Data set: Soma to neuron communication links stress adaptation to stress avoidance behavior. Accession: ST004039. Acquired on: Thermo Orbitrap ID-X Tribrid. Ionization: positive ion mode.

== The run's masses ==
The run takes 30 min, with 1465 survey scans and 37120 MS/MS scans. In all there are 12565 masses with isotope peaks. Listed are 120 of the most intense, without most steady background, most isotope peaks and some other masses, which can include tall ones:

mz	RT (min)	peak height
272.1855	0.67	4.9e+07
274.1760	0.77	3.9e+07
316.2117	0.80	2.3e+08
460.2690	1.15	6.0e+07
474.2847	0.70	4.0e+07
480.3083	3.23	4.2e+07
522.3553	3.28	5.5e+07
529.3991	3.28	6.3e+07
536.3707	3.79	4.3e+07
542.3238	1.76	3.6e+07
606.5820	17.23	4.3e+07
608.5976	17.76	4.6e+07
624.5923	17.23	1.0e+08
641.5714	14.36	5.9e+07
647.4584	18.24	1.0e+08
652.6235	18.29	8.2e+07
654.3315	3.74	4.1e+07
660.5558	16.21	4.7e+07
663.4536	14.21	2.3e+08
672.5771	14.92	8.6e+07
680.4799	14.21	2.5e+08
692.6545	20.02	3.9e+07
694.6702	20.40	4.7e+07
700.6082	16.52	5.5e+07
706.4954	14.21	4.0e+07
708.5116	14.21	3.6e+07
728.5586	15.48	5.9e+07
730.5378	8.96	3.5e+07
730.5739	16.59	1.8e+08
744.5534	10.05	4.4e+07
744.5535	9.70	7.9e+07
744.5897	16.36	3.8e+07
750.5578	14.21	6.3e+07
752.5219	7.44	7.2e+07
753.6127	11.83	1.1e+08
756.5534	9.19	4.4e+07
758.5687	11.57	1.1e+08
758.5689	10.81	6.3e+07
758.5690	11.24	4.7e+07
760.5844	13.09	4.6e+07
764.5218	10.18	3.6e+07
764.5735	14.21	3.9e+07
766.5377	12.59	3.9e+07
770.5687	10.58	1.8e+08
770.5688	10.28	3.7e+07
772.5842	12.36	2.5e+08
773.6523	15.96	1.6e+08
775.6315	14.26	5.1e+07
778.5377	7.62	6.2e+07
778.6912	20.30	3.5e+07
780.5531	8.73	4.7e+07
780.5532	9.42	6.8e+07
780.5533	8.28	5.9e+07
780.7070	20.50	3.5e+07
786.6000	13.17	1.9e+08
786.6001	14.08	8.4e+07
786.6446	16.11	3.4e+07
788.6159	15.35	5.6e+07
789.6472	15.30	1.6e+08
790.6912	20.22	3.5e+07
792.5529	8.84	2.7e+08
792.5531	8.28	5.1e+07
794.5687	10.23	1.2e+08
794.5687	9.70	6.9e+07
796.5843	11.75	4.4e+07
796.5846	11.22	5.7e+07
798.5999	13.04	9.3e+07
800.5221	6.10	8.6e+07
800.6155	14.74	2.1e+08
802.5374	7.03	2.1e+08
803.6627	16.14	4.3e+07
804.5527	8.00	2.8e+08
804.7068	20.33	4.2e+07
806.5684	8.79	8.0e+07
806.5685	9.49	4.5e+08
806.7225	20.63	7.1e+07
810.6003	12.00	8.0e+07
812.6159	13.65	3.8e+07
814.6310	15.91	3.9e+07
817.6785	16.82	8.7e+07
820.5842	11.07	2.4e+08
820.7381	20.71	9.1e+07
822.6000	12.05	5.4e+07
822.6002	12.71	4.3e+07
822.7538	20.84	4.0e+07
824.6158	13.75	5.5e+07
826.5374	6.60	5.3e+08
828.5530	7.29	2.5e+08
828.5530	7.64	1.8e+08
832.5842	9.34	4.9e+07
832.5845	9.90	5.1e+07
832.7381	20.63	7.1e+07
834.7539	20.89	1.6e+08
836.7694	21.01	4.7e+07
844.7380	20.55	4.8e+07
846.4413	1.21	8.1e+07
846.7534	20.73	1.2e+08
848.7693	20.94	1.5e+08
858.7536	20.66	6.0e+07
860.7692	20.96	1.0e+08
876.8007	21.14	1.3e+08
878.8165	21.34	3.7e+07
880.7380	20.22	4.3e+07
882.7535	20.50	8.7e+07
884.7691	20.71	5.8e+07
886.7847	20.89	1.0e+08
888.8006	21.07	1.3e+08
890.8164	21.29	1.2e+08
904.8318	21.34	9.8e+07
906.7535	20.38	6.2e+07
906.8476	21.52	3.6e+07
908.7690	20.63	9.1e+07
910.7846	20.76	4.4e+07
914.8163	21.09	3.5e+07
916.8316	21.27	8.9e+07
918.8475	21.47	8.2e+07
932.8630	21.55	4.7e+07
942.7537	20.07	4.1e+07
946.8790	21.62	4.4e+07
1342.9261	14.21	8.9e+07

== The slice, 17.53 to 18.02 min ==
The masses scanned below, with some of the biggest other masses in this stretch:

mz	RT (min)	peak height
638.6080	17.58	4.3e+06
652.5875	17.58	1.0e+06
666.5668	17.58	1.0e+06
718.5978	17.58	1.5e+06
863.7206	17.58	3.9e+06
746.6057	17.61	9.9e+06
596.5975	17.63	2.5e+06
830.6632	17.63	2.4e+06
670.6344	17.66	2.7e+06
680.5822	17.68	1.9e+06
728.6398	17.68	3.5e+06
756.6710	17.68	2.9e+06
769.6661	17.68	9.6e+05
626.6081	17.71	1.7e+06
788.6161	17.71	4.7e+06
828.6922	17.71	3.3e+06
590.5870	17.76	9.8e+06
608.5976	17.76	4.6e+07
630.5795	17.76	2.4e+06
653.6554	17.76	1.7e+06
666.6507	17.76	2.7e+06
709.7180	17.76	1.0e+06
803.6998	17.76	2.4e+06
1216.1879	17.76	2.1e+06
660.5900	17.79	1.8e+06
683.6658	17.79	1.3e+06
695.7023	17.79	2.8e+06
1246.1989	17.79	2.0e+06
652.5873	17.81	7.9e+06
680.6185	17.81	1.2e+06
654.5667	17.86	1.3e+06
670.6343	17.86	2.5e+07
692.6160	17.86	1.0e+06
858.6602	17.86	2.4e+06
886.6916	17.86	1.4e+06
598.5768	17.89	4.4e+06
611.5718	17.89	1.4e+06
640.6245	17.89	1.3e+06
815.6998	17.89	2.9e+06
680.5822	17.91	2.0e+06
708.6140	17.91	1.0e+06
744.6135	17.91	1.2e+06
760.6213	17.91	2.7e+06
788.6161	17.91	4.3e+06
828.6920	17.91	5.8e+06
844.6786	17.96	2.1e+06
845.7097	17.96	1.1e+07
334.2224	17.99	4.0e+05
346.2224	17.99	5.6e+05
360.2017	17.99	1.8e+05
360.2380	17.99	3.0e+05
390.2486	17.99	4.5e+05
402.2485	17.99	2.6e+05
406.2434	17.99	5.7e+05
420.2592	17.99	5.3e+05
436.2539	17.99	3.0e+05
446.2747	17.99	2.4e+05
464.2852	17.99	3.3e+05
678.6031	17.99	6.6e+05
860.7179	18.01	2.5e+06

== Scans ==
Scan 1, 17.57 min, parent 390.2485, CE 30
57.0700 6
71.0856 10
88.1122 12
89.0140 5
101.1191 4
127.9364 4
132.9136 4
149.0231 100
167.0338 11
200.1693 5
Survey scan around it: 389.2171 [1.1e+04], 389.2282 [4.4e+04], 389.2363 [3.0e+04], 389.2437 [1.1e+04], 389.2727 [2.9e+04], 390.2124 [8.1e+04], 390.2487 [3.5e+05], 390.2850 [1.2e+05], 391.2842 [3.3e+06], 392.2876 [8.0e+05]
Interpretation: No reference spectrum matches. No formula scored well. By mass alone: 88.1122 C5H14N+, 71.0856 C5H11+, 57.0700 C4H9+.

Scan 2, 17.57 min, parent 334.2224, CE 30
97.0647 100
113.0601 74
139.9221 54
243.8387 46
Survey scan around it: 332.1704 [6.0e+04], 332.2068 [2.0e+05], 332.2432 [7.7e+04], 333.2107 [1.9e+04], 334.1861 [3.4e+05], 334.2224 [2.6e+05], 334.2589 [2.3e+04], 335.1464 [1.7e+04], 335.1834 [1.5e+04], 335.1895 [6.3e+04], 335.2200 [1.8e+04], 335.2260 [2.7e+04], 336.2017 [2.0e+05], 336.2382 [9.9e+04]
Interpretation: Ion formula probably C16H32NO6+. (p = 0.71) The spectrum may be mixed.
Annotated peaks:
- 113.0601: C6H9O2+
- 97.0647: C6H9O+
Chance of each structure for C16H31NO6 [M+H]+:
- 0.10 CNC1C(C)OC(OC2C(C)OC(OC)CC2OC)CC1OC
- 0.90 something else

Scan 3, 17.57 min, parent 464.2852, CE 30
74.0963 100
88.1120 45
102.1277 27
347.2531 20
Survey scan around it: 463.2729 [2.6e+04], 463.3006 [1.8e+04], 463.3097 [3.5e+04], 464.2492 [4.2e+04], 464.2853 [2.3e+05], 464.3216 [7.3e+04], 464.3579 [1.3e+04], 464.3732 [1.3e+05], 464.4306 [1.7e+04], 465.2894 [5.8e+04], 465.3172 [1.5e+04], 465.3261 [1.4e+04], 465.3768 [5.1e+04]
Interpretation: Ion formula probably C22H42NO9+. This ion alone may not settle the call. (p = 0.51) The spectrum may be mixed.
Annotated peaks:
- 102.1277: C6H16N+
- 88.1120: C5H14N+
- 74.0963: C4H12N+

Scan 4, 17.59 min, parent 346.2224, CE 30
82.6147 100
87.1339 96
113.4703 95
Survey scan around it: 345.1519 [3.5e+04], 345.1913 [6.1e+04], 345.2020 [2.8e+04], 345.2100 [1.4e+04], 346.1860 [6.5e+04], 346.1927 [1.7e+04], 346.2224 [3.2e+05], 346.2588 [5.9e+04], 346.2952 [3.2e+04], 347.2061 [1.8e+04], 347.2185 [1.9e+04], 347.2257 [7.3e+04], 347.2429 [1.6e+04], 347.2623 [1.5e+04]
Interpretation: Ion formula probably C17H32NO6+. A better scan would help confirm this. Some main peaks are unassigned, so the spectrum may be mixed.

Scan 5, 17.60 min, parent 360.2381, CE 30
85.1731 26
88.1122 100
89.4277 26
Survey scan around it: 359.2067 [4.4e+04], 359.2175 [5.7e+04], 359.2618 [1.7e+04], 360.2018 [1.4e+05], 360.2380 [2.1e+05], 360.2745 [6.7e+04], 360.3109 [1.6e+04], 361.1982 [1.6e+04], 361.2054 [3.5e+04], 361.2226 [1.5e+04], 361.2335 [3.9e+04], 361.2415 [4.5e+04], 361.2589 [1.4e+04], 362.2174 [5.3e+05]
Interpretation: Ion formula probably C18H34NO6+. This ion alone may not settle the call. (p = 0.90) The spectrum may be mixed.
Annotated peaks:
- 88.1122: C5H14N+

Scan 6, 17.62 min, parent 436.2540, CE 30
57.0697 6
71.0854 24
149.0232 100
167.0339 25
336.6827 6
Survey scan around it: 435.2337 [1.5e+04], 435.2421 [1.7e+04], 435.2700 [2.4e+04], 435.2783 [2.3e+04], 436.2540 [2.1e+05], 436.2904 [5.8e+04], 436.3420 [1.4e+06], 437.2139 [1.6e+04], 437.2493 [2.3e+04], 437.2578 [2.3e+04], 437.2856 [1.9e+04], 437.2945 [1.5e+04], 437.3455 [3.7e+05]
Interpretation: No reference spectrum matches. No formula scored well. By mass alone: 71.0854 C5H11+, 57.0697 C4H9+. The spectrum may be mixed.

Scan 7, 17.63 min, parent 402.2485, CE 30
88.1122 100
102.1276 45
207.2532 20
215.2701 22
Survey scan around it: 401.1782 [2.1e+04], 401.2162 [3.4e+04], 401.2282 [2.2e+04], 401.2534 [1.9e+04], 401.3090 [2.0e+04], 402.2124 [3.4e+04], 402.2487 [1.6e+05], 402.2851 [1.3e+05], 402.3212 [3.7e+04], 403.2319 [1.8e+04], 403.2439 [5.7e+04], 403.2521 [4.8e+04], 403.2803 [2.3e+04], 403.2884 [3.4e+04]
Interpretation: Ion formula probably C20H36NO7+. This ion alone may not settle the call. (p = 0.74) The spectrum may be mixed.
Annotated peaks:
- 102.1276: C6H16N+
- 88.1122: C5H14N+

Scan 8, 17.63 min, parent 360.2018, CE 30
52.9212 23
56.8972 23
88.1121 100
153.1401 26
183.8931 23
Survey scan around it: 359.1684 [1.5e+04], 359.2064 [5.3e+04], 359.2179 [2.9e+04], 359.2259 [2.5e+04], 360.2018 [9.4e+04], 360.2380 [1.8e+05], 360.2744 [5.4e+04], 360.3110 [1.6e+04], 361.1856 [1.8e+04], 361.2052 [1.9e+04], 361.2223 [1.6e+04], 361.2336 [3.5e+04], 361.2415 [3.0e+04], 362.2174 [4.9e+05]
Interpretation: Ion formula probably C17H30NO7+. This ion alone may not settle the call. (p = 0.70) The spectrum may be mixed.
Annotated peaks:
- 88.1121: C5H14N+

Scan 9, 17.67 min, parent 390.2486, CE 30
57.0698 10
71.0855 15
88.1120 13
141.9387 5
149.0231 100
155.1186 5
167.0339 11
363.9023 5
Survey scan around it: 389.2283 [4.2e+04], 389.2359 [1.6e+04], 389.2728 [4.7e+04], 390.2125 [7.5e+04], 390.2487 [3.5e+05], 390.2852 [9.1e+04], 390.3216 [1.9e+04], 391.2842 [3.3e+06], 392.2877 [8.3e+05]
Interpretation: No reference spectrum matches. No formula scored well. By mass alone: 88.1120 C5H14N+, 71.0855 C5H11+, 57.0698 C4H9+.

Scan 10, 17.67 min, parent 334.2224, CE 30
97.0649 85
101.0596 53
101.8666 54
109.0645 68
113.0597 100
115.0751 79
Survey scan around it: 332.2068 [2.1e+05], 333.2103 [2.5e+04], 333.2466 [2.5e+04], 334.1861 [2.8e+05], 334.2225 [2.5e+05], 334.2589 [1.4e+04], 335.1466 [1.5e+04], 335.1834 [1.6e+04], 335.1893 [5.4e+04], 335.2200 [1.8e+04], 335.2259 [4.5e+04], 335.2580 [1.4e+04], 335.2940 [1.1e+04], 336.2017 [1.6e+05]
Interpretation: Ion formula probably C16H32NO6+. (p = 0.89) The spectrum may be mixed.
Annotated peaks:
- 115.0751: C6H11O2+
- 113.0597: C6H9O2+
- 109.0645: C7H9O+
- 101.0596: C5H9O2+
- 97.0649: C6H9O+

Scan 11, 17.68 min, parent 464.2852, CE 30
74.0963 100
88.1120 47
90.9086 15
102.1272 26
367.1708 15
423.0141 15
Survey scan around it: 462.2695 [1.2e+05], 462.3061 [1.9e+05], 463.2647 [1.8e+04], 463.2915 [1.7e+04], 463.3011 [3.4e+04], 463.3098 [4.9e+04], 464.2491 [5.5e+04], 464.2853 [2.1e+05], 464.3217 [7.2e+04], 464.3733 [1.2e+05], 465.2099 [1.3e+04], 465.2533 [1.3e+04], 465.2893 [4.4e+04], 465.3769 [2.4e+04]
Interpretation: Ion formula probably C22H42NO9+. This ion alone may not settle the call. (p = 0.76) The spectrum may be mixed.
Annotated peaks:
- 102.1272: C6H16N+
- 88.1120: C5H14N+
- 74.0963: C4H12N+

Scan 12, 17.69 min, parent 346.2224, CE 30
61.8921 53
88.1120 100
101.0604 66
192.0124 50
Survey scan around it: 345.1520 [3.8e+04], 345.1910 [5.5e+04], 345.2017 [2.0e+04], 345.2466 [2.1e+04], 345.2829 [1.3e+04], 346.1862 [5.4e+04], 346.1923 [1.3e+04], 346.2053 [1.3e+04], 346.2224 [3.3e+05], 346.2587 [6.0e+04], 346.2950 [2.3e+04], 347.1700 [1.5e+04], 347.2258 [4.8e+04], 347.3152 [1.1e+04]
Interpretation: Ion formula probably C17H32NO6+. A better scan would help confirm this. (p = 0.88).
Annotated peaks:
- 101.0604: C5H9O2+
- 88.1120: C5H14N+

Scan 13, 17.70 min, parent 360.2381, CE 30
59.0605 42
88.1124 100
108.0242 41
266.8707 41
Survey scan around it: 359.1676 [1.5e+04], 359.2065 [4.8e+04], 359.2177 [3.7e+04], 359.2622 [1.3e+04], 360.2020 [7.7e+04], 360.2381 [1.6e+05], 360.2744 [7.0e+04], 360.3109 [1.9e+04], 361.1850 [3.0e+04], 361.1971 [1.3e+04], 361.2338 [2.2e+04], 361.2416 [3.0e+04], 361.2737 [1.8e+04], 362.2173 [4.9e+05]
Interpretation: Ion formula probably C18H34NO6+. A better scan would help confirm this. Some main peaks are unassigned, so the spectrum may be mixed. The spectrum may be mixed.

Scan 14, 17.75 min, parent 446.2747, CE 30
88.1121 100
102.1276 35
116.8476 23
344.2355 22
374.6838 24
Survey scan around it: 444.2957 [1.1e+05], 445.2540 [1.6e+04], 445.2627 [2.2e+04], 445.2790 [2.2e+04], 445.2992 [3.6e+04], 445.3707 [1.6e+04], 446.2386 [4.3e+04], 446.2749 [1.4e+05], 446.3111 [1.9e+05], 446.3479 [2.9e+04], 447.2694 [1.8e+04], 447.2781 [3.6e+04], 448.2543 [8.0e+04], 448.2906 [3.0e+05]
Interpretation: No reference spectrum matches. Tentative formulas, best first: C22H40NO8+, score 0.49. By mass alone: 102.1276 C6H16N+, 88.1121 C5H14N+. The spectrum may be mixed.

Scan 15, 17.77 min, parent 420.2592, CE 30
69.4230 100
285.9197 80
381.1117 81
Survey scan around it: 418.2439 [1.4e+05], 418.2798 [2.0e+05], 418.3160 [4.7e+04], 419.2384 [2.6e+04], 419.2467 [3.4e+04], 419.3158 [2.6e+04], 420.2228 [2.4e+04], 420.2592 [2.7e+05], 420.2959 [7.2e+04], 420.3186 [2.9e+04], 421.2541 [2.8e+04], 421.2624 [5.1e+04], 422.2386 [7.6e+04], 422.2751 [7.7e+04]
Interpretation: Ion formula probably C20H38NO8+. A better scan would help confirm this. Some main peaks are unassigned, so the spectrum may be mixed.

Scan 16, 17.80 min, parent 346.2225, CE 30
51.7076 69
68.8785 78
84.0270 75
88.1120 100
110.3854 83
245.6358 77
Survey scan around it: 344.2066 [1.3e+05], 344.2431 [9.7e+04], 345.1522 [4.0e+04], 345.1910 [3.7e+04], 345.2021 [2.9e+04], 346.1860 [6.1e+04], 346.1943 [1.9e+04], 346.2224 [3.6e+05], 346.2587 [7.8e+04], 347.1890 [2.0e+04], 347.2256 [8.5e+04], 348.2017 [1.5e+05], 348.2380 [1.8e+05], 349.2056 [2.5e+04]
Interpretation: Ion formula probably C17H32NO6+. A better scan would help confirm this. Some main peaks are unassigned, so the spectrum may be mixed.

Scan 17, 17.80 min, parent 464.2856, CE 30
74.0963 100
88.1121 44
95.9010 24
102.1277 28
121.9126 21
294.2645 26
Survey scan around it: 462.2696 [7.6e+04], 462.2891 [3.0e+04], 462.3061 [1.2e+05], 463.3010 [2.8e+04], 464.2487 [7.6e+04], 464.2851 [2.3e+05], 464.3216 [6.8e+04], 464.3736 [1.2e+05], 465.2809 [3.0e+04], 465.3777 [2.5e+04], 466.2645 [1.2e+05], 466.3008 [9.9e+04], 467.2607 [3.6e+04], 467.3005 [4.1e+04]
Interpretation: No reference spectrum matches. No formula scored well. By mass alone: 102.1277 C6H16N+, 88.1121 C5H14N+, 74.0963 C4H12N+. The spectrum may be mixed.

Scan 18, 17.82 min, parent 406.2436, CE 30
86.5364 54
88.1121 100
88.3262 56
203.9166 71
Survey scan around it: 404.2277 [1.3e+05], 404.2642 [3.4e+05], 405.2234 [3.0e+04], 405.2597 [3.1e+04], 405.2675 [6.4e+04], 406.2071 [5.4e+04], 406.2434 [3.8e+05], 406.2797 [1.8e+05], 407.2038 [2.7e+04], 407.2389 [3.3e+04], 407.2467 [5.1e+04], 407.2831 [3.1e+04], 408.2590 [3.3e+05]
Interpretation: Ion formula probably C19H36NO8+. A better scan would help confirm this. Some main peaks are unassigned, so the spectrum may be mixed.

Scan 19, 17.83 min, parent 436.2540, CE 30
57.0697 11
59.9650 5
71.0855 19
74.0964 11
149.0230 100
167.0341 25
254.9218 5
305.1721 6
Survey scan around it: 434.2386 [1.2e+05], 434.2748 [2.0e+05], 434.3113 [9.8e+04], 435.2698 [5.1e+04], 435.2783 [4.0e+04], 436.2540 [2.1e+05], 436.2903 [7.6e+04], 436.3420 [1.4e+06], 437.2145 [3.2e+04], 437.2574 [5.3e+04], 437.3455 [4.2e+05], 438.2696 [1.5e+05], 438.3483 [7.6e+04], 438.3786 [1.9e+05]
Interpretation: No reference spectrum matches. No formula scored well. By mass alone: 74.0964 C4H12N+, 71.0855 C5H11+, 57.0697 C4H9+. The spectrum may be mixed.

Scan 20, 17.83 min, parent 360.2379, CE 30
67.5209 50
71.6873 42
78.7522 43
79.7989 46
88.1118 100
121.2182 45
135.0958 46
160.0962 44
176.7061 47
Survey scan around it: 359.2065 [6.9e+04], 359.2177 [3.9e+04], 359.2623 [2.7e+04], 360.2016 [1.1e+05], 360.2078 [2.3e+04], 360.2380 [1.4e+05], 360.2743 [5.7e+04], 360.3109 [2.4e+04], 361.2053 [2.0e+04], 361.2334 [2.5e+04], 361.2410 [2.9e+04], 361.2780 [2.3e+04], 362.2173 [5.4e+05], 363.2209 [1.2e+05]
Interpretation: The ion is C18H34NO6+. Some main peaks are unassigned, so the spectrum may be mixed. The spectrum may be mixed.

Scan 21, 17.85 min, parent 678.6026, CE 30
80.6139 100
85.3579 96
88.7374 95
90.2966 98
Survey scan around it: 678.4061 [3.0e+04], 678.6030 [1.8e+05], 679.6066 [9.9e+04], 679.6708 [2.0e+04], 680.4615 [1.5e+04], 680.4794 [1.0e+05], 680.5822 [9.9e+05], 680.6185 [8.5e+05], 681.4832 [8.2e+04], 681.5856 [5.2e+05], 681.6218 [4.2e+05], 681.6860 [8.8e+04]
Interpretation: The ion is C42H80NO5+. A better scan would help confirm this. Some main peaks are unassigned, so the spectrum may be mixed.

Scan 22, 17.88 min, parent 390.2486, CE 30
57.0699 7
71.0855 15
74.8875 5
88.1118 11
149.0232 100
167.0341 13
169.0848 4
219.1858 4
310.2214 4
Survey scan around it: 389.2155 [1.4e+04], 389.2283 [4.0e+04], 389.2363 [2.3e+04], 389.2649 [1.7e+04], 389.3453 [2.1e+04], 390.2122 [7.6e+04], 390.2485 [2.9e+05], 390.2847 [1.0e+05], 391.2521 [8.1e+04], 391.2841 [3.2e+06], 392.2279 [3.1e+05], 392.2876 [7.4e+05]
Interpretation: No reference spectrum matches. No formula scored well. By mass alone: 88.1118 C5H14N+, 71.0855 C5H11+, 57.0699 C4H9+.

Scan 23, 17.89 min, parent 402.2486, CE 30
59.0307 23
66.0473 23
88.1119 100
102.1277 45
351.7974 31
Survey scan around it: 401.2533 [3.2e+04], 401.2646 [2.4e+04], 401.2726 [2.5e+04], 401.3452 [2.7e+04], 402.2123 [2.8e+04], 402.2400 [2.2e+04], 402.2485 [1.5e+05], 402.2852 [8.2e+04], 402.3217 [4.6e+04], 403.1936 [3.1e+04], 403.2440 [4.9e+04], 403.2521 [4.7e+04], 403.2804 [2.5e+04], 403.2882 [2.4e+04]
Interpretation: Ion formula probably C20H36NO7+. This ion alone may not settle the call. (p = 0.76) The spectrum may be mixed.
Annotated peaks:
- 102.1277: C6H16N+
- 88.1119: C5H14N+

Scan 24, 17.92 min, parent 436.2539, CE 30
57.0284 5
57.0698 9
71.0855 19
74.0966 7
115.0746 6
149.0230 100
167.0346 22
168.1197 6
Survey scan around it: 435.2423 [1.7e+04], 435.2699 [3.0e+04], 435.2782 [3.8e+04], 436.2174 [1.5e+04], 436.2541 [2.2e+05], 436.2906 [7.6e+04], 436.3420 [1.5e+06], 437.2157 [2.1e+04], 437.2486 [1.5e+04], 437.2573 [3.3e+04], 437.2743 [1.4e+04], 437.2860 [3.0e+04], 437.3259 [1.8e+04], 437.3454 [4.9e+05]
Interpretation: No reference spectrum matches. No formula scored well. By mass alone: 74.0966 C4H12N+, 71.0855 C5H11+, 57.0698 C4H9+. The spectrum may be mixed.

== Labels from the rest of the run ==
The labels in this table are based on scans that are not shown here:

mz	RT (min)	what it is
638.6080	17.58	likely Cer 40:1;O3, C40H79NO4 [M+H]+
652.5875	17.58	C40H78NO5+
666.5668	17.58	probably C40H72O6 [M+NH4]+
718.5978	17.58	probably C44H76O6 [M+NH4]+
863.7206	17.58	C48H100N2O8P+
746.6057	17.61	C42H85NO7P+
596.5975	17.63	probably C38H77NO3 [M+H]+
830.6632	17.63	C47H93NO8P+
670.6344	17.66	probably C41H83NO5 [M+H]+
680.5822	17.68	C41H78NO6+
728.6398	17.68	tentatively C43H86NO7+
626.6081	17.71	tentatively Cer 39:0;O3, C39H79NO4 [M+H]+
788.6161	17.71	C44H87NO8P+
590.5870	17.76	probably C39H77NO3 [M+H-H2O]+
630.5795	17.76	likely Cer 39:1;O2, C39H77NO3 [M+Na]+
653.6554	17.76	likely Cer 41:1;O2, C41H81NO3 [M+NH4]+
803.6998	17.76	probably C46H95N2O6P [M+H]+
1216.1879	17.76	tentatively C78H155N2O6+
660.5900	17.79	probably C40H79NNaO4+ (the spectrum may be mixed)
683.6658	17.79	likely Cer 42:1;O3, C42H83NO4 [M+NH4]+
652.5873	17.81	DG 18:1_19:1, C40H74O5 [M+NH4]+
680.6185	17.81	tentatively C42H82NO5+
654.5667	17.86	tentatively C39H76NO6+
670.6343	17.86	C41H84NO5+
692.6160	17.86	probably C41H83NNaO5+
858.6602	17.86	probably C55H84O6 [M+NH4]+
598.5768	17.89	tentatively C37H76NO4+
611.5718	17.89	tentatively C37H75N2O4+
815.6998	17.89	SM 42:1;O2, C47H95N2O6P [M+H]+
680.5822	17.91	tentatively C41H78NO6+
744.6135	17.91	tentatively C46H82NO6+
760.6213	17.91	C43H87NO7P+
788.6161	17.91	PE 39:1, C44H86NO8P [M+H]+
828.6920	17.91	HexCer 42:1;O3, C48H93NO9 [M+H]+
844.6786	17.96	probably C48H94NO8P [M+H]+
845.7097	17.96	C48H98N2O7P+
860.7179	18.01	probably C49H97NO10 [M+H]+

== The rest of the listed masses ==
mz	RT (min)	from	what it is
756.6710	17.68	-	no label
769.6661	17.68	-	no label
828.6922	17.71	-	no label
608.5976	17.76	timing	probably [M+H]+ of the molecule that gives 630.5795 (likely Cer 39:1;O2)
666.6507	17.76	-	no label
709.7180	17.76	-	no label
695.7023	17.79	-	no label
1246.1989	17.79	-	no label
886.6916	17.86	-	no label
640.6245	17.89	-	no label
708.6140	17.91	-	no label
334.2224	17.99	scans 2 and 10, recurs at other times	tentatively C16H32NO6+ (the spectrum may be mixed) (perhaps background, or a peak's tail)
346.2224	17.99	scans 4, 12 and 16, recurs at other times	tentatively C17H32NO6+ (the spectrum may be mixed) (perhaps background, or a peak's tail)
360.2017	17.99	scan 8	tentatively C17H30NO7+ (the spectrum may be mixed)
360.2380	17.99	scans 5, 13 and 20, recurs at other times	tentatively C18H34NO6+ (the spectrum may be mixed) (perhaps background, or a peak's tail)
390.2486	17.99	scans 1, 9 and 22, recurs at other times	no label (perhaps background, or a peak's tail)
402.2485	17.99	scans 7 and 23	tentatively C20H36NO7+ (the spectrum may be mixed)
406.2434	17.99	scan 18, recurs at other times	tentatively C19H36NO8+ (the spectrum may be mixed) (perhaps background, or a peak's tail)
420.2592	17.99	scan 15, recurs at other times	tentatively C20H38NO8+ (the spectrum may be mixed) (perhaps background, or a peak's tail)
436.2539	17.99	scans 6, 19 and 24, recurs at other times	no label (perhaps background, or a peak's tail)
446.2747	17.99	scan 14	no label
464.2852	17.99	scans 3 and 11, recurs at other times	tentatively C22H42NO9+ (the spectrum may be mixed) (perhaps background, or a peak's tail)
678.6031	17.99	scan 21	probably C42H80NO5+ (the spectrum may be mixed)

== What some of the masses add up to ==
- At 17.76 min, 2 masses probably come from one molecule, likely Cer 39:1;O2 (C39H77NO3): 630.5795 [M+Na]+ and 608.5976 [M+H]+.